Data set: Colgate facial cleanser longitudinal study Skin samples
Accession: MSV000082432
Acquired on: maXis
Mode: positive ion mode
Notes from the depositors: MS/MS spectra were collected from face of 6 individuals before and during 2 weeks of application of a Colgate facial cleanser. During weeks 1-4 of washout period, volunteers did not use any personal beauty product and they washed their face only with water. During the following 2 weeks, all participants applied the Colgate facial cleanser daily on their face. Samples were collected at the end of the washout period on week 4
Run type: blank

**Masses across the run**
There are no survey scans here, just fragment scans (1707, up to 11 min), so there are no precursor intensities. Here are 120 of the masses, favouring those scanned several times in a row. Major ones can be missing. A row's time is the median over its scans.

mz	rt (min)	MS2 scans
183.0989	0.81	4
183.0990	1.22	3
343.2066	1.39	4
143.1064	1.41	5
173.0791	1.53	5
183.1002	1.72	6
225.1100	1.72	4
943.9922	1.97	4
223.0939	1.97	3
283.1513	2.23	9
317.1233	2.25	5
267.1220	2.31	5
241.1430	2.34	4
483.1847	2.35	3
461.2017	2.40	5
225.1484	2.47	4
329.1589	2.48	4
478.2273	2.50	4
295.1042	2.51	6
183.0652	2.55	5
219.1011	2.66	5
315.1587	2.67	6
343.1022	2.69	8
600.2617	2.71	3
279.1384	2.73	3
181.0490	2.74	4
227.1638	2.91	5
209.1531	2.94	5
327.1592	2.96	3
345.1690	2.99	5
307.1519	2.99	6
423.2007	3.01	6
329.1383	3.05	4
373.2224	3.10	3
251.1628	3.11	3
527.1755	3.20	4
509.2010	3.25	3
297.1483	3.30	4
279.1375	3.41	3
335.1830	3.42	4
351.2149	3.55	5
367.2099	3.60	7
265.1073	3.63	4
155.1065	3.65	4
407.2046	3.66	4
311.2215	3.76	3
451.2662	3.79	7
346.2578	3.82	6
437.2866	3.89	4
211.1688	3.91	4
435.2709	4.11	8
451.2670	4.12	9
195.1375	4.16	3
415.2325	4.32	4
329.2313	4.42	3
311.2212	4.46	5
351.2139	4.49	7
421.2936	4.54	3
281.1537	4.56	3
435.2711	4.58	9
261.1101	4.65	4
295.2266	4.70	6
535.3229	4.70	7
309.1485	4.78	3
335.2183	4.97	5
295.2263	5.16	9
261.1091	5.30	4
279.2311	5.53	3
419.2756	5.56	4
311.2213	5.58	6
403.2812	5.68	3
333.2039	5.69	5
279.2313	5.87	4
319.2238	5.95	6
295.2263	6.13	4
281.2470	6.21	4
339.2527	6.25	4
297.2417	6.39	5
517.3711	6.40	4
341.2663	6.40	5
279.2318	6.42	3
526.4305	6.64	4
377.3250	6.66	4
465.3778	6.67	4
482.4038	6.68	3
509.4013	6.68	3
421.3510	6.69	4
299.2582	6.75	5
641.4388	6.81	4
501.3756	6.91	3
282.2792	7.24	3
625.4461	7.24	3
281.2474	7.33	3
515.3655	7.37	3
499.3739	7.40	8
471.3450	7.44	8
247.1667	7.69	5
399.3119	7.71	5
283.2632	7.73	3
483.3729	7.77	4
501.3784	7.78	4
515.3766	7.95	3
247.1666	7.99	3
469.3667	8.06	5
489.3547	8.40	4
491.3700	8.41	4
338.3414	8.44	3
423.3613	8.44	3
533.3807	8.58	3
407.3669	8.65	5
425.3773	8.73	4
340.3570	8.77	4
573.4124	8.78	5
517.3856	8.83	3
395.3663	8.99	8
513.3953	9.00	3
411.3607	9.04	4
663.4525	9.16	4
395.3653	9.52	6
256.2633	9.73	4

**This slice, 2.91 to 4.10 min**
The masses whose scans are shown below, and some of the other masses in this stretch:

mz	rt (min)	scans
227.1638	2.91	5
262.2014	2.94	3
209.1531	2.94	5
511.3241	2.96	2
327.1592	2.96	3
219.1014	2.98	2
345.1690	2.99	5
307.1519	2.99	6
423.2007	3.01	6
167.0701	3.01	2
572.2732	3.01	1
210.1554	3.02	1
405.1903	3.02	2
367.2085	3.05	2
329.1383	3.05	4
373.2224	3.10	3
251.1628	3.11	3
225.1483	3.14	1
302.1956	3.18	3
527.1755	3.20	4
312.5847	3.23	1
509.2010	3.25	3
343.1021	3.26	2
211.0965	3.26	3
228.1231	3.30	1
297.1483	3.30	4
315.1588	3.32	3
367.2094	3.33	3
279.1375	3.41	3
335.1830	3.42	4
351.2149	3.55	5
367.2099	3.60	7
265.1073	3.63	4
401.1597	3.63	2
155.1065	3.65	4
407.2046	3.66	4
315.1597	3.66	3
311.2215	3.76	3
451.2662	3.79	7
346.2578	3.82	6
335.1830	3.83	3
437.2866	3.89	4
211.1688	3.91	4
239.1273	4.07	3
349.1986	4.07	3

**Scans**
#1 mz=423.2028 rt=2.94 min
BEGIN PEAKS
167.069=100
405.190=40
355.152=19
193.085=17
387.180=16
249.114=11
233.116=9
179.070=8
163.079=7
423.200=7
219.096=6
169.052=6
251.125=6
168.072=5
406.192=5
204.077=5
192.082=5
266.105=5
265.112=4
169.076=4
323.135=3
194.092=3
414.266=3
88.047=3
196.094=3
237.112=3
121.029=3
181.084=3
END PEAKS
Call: [M+H]+ of C22H30O8; best candidate, uncertain: 5,5'-Dimethoxysecoisolariciresinol, COc1cc(CC(CO)C(CO)Cc2cc(OC)c(O)c(OC)c2)cc(OC)c1O. Likely class: Dibenzylbutane lignans.
Chance of each structure for C22H30O8 [M+H]+: 5,5'-Dimethoxysecoisolariciresinol, COc1cc(CC(CO)C(CO)Cc2cc(OC)c(O)c(OC)c2)cc(OC)c1O, p=53%; other, p=47%
Annotated peaks: 167.069: C9H11O3+; 179.070: C10H11O3+; 193.085: C11H13O3+; 233.116: C14H17O3+; 355.152: C21H23O5+; 387.180: C22H27O6+; 405.190: C22H29O7+; 423.200: C22H31O8+ precursor

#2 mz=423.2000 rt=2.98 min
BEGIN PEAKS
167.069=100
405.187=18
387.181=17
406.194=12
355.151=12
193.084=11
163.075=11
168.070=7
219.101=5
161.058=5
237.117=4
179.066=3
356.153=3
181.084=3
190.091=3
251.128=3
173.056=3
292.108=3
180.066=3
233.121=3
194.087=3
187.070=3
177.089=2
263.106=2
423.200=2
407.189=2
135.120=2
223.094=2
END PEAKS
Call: [M+H]+ of C22H30O8; best candidate, uncertain: 5,5'-Dimethoxysecoisolariciresinol, COc1cc(CC(CO)C(CO)Cc2cc(OC)c(O)c(OC)c2)cc(OC)c1O.
Chance of each structure for C22H30O8 [M+H]+: 5,5'-Dimethoxysecoisolariciresinol, COc1cc(CC(CO)C(CO)Cc2cc(OC)c(O)c(OC)c2)cc(OC)c1O, p=56%; other, p=44%
Annotated peaks: 161.058: C10H9O2+; 163.075: C10H11O2+; 167.069: C9H11O3+; 219.101: C13H15O3+; 355.151: C21H23O5+; 387.181: C22H27O6+; 423.200: C22H31O8+ precursor

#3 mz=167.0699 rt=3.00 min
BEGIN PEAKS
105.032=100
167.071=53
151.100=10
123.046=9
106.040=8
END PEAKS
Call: Likely formula C9H10O3 ([M+H]+, ion C9H11O3+). A better scan would help confirm this.
Chance of each structure for C9H10O3 [M+H]+: 2-Hydroxyethyl benzoate, O=C(OCCO)c1ccccc1, p=21%; spiro[1,3-dioxolane-2,5'-bicyclo[4.1.0]hept-3-ene]-2'-one, O=C1C=CC2(OCCO2)C2CC12, p=4%; other, p=75%
Annotated peaks: 105.032: C7H5O+; 167.071: C9H11O3+ precursor

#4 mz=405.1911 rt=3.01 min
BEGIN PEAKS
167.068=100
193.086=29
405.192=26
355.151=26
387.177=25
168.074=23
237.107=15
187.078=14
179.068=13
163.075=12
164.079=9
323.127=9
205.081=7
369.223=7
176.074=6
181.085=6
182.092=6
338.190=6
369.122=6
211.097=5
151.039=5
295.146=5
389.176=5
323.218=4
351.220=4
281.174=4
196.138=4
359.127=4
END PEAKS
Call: Elutes with scan 1, and together they fit one molecule, C22H30O8, as [M+H]+ there and [M+H-H2O]+ here. The ion is then C22H29O7+.

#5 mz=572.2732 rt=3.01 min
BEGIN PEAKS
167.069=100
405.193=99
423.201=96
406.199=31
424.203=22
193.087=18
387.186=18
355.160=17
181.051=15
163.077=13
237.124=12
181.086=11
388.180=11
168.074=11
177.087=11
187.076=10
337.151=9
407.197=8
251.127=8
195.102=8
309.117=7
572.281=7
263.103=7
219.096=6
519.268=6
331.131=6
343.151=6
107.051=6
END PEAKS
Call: Composition C27H42NO12+; not identified further. Likely class: Lignan glycosides.
Annotated peaks: 167.069: C9H11O3+; 181.086: C10H13O3+; 187.076: C12H11O2+; 193.087: C11H13O3+; 195.102: C11H15O3+; 251.127: C14H19O4+; 309.117: C12H21O9+; 355.160: C14H27O10+; 387.186: C15H31O11+; 388.180: C14H30NO11+; 406.199: C25H28NO4+; 423.201: C22H31O8+

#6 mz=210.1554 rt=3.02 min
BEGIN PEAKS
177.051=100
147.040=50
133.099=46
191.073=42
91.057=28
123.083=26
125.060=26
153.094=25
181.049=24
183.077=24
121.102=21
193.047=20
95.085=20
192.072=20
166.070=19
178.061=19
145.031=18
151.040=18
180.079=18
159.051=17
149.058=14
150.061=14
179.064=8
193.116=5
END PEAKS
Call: No confident formula. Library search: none.

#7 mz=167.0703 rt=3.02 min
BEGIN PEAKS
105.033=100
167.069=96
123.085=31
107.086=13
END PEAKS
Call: Likely formula C9H10O3 ([M+H]+, ion C9H11O3+).
Chance of each structure for C9H10O3 [M+H]+: 2-Hydroxyethyl benzoate, O=C(OCCO)c1ccccc1, p=30%; spiro[1,3-dioxolane-2,5'-bicyclo[4.1.0]hept-3-ene]-2'-one, O=C1C=CC2(OCCO2)C2CC12, p=6%; other, p=64%
Annotated peaks: 105.033: C7H5O+; 167.069: C9H11O3+ precursor

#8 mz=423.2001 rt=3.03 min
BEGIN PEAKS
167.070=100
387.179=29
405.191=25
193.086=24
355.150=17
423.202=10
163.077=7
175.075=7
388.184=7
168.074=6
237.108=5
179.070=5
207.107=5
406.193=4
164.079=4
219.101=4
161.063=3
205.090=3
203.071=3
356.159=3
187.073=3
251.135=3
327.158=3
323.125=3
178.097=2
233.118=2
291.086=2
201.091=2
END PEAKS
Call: [M+H]+ of C22H30O8; best candidate, uncertain: 5,5'-Dimethoxysecoisolariciresinol, COc1cc(CC(CO)C(CO)Cc2cc(OC)c(O)c(OC)c2)cc(OC)c1O. Likely class: Dibenzylbutane lignans.
Chance of each structure for C22H30O8 [M+H]+: 5,5'-Dimethoxysecoisolariciresinol, COc1cc(CC(CO)C(CO)Cc2cc(OC)c(O)c(OC)c2)cc(OC)c1O, p=56%; other, p=44%
Annotated peaks: 167.070: C9H11O3+; 175.075: C11H11O2+; 179.070: C10H11O3+; 193.086: C11H13O3+; 387.179: C22H27O6+; 405.191: C22H29O7+; 423.202: C22H31O8+ precursor

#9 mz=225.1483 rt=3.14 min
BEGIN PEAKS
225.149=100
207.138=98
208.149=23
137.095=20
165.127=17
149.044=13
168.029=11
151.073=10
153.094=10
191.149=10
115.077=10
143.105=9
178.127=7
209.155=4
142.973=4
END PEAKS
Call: Composition C13H21O3+; not identified further.
Annotated peaks: 137.095: C9H13O+; 143.105: C8H15O2+; 165.127: C11H17O+; 207.138: C13H19O2+; 225.149: C13H21O3+ precursor

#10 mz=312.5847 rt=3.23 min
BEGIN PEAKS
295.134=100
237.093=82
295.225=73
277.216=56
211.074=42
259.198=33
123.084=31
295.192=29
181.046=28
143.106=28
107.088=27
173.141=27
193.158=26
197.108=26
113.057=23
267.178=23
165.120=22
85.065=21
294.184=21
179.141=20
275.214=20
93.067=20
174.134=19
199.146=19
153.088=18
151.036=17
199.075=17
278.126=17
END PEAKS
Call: No confident formula. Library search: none.

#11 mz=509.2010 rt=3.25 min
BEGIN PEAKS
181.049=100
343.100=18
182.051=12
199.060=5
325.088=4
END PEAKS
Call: Likely formula C25H32O11 ([M+H]+, ion C25H33O11+). Likely class: Tannins.
Annotated peaks: 181.049: C9H9O4+; 199.060: C9H11O5+; 343.100: C15H19O9+

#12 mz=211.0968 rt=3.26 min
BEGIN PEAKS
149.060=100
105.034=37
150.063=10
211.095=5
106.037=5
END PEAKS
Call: [M+H]+ of C11H14O4, probably 2-(2-Hydroxyethoxy)ethyl benzoate, O=C(OCCOCCO)c1ccccc1.
Chance of each structure for C11H14O4 [M+H]+: 2-(2-Hydroxyethoxy)ethyl benzoate, O=C(OCCOCCO)c1ccccc1, p=76%; other, p=24%
Annotated peaks: 105.034: C7H5O+ benzoyl; 149.060: C9H9O2+ (piece *CCOC(=O)c1ccccc1); 211.095: C11H15O4+ precursor

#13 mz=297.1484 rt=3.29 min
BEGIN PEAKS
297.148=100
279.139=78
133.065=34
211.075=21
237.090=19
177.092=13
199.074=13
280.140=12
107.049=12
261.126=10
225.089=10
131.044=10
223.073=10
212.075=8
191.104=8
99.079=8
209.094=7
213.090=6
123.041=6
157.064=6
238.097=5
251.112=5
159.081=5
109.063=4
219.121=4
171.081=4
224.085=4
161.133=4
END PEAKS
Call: Composition C19H21O3+; not identified further.
Annotated peaks: 99.079: C6H11O+; 107.049: C7H7O+; 133.065: C9H9O+; 157.064: C11H9O+; 159.081: C11H11O+; 161.133: C12H17+; 171.081: C12H11O+; 177.092: C11H13O2+; 199.074: C13H11O2+; 211.075: C14H11O2+; 213.090: C14H13O2+; 223.073: C15H11O2+; 225.089: C15H13O2+; 237.090: C16H13O2+; 261.126: C19H17O+; 279.139: C19H19O2+; 297.148: C19H21O3+ precursor

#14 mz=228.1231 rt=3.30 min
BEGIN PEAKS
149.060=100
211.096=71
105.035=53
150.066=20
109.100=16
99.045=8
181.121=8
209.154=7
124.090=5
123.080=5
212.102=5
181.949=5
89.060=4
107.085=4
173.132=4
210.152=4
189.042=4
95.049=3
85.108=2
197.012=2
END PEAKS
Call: Appears at about the same time as scan 12, and the two masses fit one molecule, C11H14O4, as [M+H]+ there and [M+NH4]+ here. That would make the ion C11H18NO4+.
Annotated peaks: 89.060: C4H9O2+; 99.045: C5H7O2+; 105.035: C7H5O+; 109.100: C8H13+; 123.080: C8H11O+; 149.060: C9H9O2+; 211.096: C11H15O4+

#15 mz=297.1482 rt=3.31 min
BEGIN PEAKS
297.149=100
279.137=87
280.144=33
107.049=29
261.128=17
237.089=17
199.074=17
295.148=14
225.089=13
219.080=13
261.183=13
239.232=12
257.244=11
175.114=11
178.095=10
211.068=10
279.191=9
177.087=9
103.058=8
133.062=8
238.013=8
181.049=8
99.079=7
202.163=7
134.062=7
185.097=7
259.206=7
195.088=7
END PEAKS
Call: Composition C19H21O3+; not identified further.
Annotated peaks: 99.079: C6H11O+; 107.049: C7H7O+; 185.097: C13H13O+; 199.074: C13H11O2+; 219.080: C16H11O+; 225.089: C15H13O2+; 237.089: C16H13O2+; 261.128: C19H17O+; 279.137: C19H19O2+; 297.149: C19H21O3+ precursor

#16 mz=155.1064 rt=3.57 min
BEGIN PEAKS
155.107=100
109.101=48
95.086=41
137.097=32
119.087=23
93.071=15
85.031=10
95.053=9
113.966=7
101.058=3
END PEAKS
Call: Composition C9H15O2+; not identified further.
Annotated peaks: 95.086: C7H11+; 109.101: C8H13+; 119.087: C9H11+; 137.097: C9H13O+; 155.107: C9H15O2+ precursor

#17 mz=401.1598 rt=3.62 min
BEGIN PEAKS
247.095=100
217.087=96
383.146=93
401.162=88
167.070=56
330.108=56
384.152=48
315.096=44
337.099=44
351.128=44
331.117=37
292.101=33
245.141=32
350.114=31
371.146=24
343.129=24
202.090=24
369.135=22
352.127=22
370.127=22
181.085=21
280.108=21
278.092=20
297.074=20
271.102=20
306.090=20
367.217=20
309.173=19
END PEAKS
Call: Composition C22H25O7+; not identified further.
Annotated peaks: 167.070: C9H11O3+; 181.085: C10H13O3+; 217.087: C13H13O3+; 247.095: C14H15O4+; 297.074: C17H13O5+; 331.117: C18H19O6+; 369.135: C21H21O6+; 371.146: C21H23O6+; 383.146: C22H23O6+; 401.162: C22H25O7+ precursor

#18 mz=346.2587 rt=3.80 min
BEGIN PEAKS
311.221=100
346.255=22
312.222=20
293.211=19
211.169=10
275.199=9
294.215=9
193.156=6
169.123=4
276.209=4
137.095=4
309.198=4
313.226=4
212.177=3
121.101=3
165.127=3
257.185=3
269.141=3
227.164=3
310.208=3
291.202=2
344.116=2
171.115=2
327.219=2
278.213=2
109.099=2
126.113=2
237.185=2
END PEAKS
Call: Likely formula C18H32O5 ([M+NH4]+, ion C18H36NO5+).
Annotated peaks: 169.123: C10H17O2+; 211.169: C13H23O2+; 275.199: C18H27O2+; 293.211: C18H29O3+; 311.221: C18H31O4+; 346.255: C18H36NO5+ precursor

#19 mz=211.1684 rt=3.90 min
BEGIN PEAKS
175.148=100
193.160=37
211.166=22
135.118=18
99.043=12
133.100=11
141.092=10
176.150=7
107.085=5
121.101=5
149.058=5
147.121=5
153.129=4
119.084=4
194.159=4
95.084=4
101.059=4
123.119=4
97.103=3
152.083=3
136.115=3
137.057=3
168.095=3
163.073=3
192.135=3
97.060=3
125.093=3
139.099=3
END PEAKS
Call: Likely formula C13H22O2 ([M+H]+, ion C13H23O2+).
Annotated peaks: 99.043: C5H7O2+; 107.085: C8H11+; 121.101: C9H13+; 133.100: C10H13+; 135.118: C10H15+; 175.148: C13H19+

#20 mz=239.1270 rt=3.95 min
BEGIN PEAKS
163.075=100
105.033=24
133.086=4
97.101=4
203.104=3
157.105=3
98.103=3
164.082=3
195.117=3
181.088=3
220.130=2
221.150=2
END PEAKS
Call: Likely formula C13H18O4 ([M+H]+, ion C13H19O4+).
Annotated peaks: 105.033: C7H5O+; 163.075: C10H11O2+

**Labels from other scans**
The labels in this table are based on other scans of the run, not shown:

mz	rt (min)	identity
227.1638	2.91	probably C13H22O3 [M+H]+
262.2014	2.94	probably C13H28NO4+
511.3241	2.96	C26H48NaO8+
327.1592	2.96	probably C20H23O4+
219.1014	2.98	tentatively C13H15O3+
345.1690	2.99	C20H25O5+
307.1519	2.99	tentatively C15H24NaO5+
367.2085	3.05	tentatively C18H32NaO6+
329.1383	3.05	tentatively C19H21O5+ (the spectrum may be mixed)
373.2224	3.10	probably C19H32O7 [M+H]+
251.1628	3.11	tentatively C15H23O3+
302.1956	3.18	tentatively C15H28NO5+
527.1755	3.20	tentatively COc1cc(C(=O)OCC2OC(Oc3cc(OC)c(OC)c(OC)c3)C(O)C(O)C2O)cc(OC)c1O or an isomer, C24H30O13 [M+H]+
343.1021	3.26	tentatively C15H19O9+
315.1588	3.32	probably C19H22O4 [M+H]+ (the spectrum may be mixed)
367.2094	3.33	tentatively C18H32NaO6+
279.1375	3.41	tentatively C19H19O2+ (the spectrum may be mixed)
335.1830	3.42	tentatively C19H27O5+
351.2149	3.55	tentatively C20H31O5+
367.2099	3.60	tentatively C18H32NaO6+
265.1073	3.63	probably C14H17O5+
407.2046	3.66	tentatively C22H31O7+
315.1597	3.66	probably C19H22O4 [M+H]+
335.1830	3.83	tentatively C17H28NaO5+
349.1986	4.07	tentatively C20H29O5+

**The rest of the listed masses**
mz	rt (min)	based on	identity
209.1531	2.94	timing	probably [M+H-H2O]+ of the molecule that gives 227.1638 (C13H22O3)
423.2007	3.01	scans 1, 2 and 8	tentatively 5,5'-Dimethoxysecoisolariciresinol, C22H30O8 [M+H]+
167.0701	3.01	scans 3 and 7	probably C9H10O3 [M+H]+
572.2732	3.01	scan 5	C27H42NO12+
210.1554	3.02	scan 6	unknown
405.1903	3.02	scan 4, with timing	probably [M+H-H2O]+ of the molecule that gives 423.2007 (tentatively 5,5'-Dimethoxysecoisolariciresinol)
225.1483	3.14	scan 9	C13H21O3+
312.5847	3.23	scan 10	unknown
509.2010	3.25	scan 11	probably C25H32O11 [M+H]+
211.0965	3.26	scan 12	likely 2-(2-Hydroxyethoxy)ethyl benzoate, C11H14O4 [M+H]+, usually a lab contaminant
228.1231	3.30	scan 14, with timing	probably [M+NH4]+ of the molecule that gives 211.0965 (likely 2-(2-Hydroxyethoxy)ethyl benzoate), usually a lab contaminant
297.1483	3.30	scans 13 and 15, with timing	probably [M+H-H2O]+ of the molecule that gives 315.1588 (C19H22O4)
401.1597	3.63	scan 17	C22H25O7+
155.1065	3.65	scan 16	C9H15O2+
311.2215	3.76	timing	probably [M+H-H2O]+ of the molecule that gives 346.2578 (C18H32O5)
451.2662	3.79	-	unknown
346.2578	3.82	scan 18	probably C18H32O5 [M+NH4]+
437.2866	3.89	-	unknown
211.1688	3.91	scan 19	probably C13H22O2 [M+H]+
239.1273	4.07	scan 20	probably C13H18O4 [M+H]+

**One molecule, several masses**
- At 2.91 min, 2 masses probably come from one molecule, C13H22O3: 227.1638 [M+H]+ and 209.1531 [M+H-H2O]+.
- At 3.01 min, 2 masses probably come from one molecule, tentatively 5,5'-Dimethoxysecoisolariciresinol (C22H30O8): 423.2007 [M+H]+ and 405.1903 [M+H-H2O]+.
- At 3.26 min, 2 masses probably come from one molecule, likely 2-(2-Hydroxyethoxy)ethyl benzoate (C11H14O4), usually a lab contaminant: 211.0965 [M+H]+ and 228.1231 [M+NH4]+.
- At 3.32 min, 2 masses probably come from one molecule, C19H22O4: 315.1588 [M+H]+ and 297.1483 [M+H-H2O]+.
- At 3.82 min, 2 masses probably come from one molecule, C18H32O5: 346.2578 [M+NH4]+ and 311.2215 [M+H-H2O]+.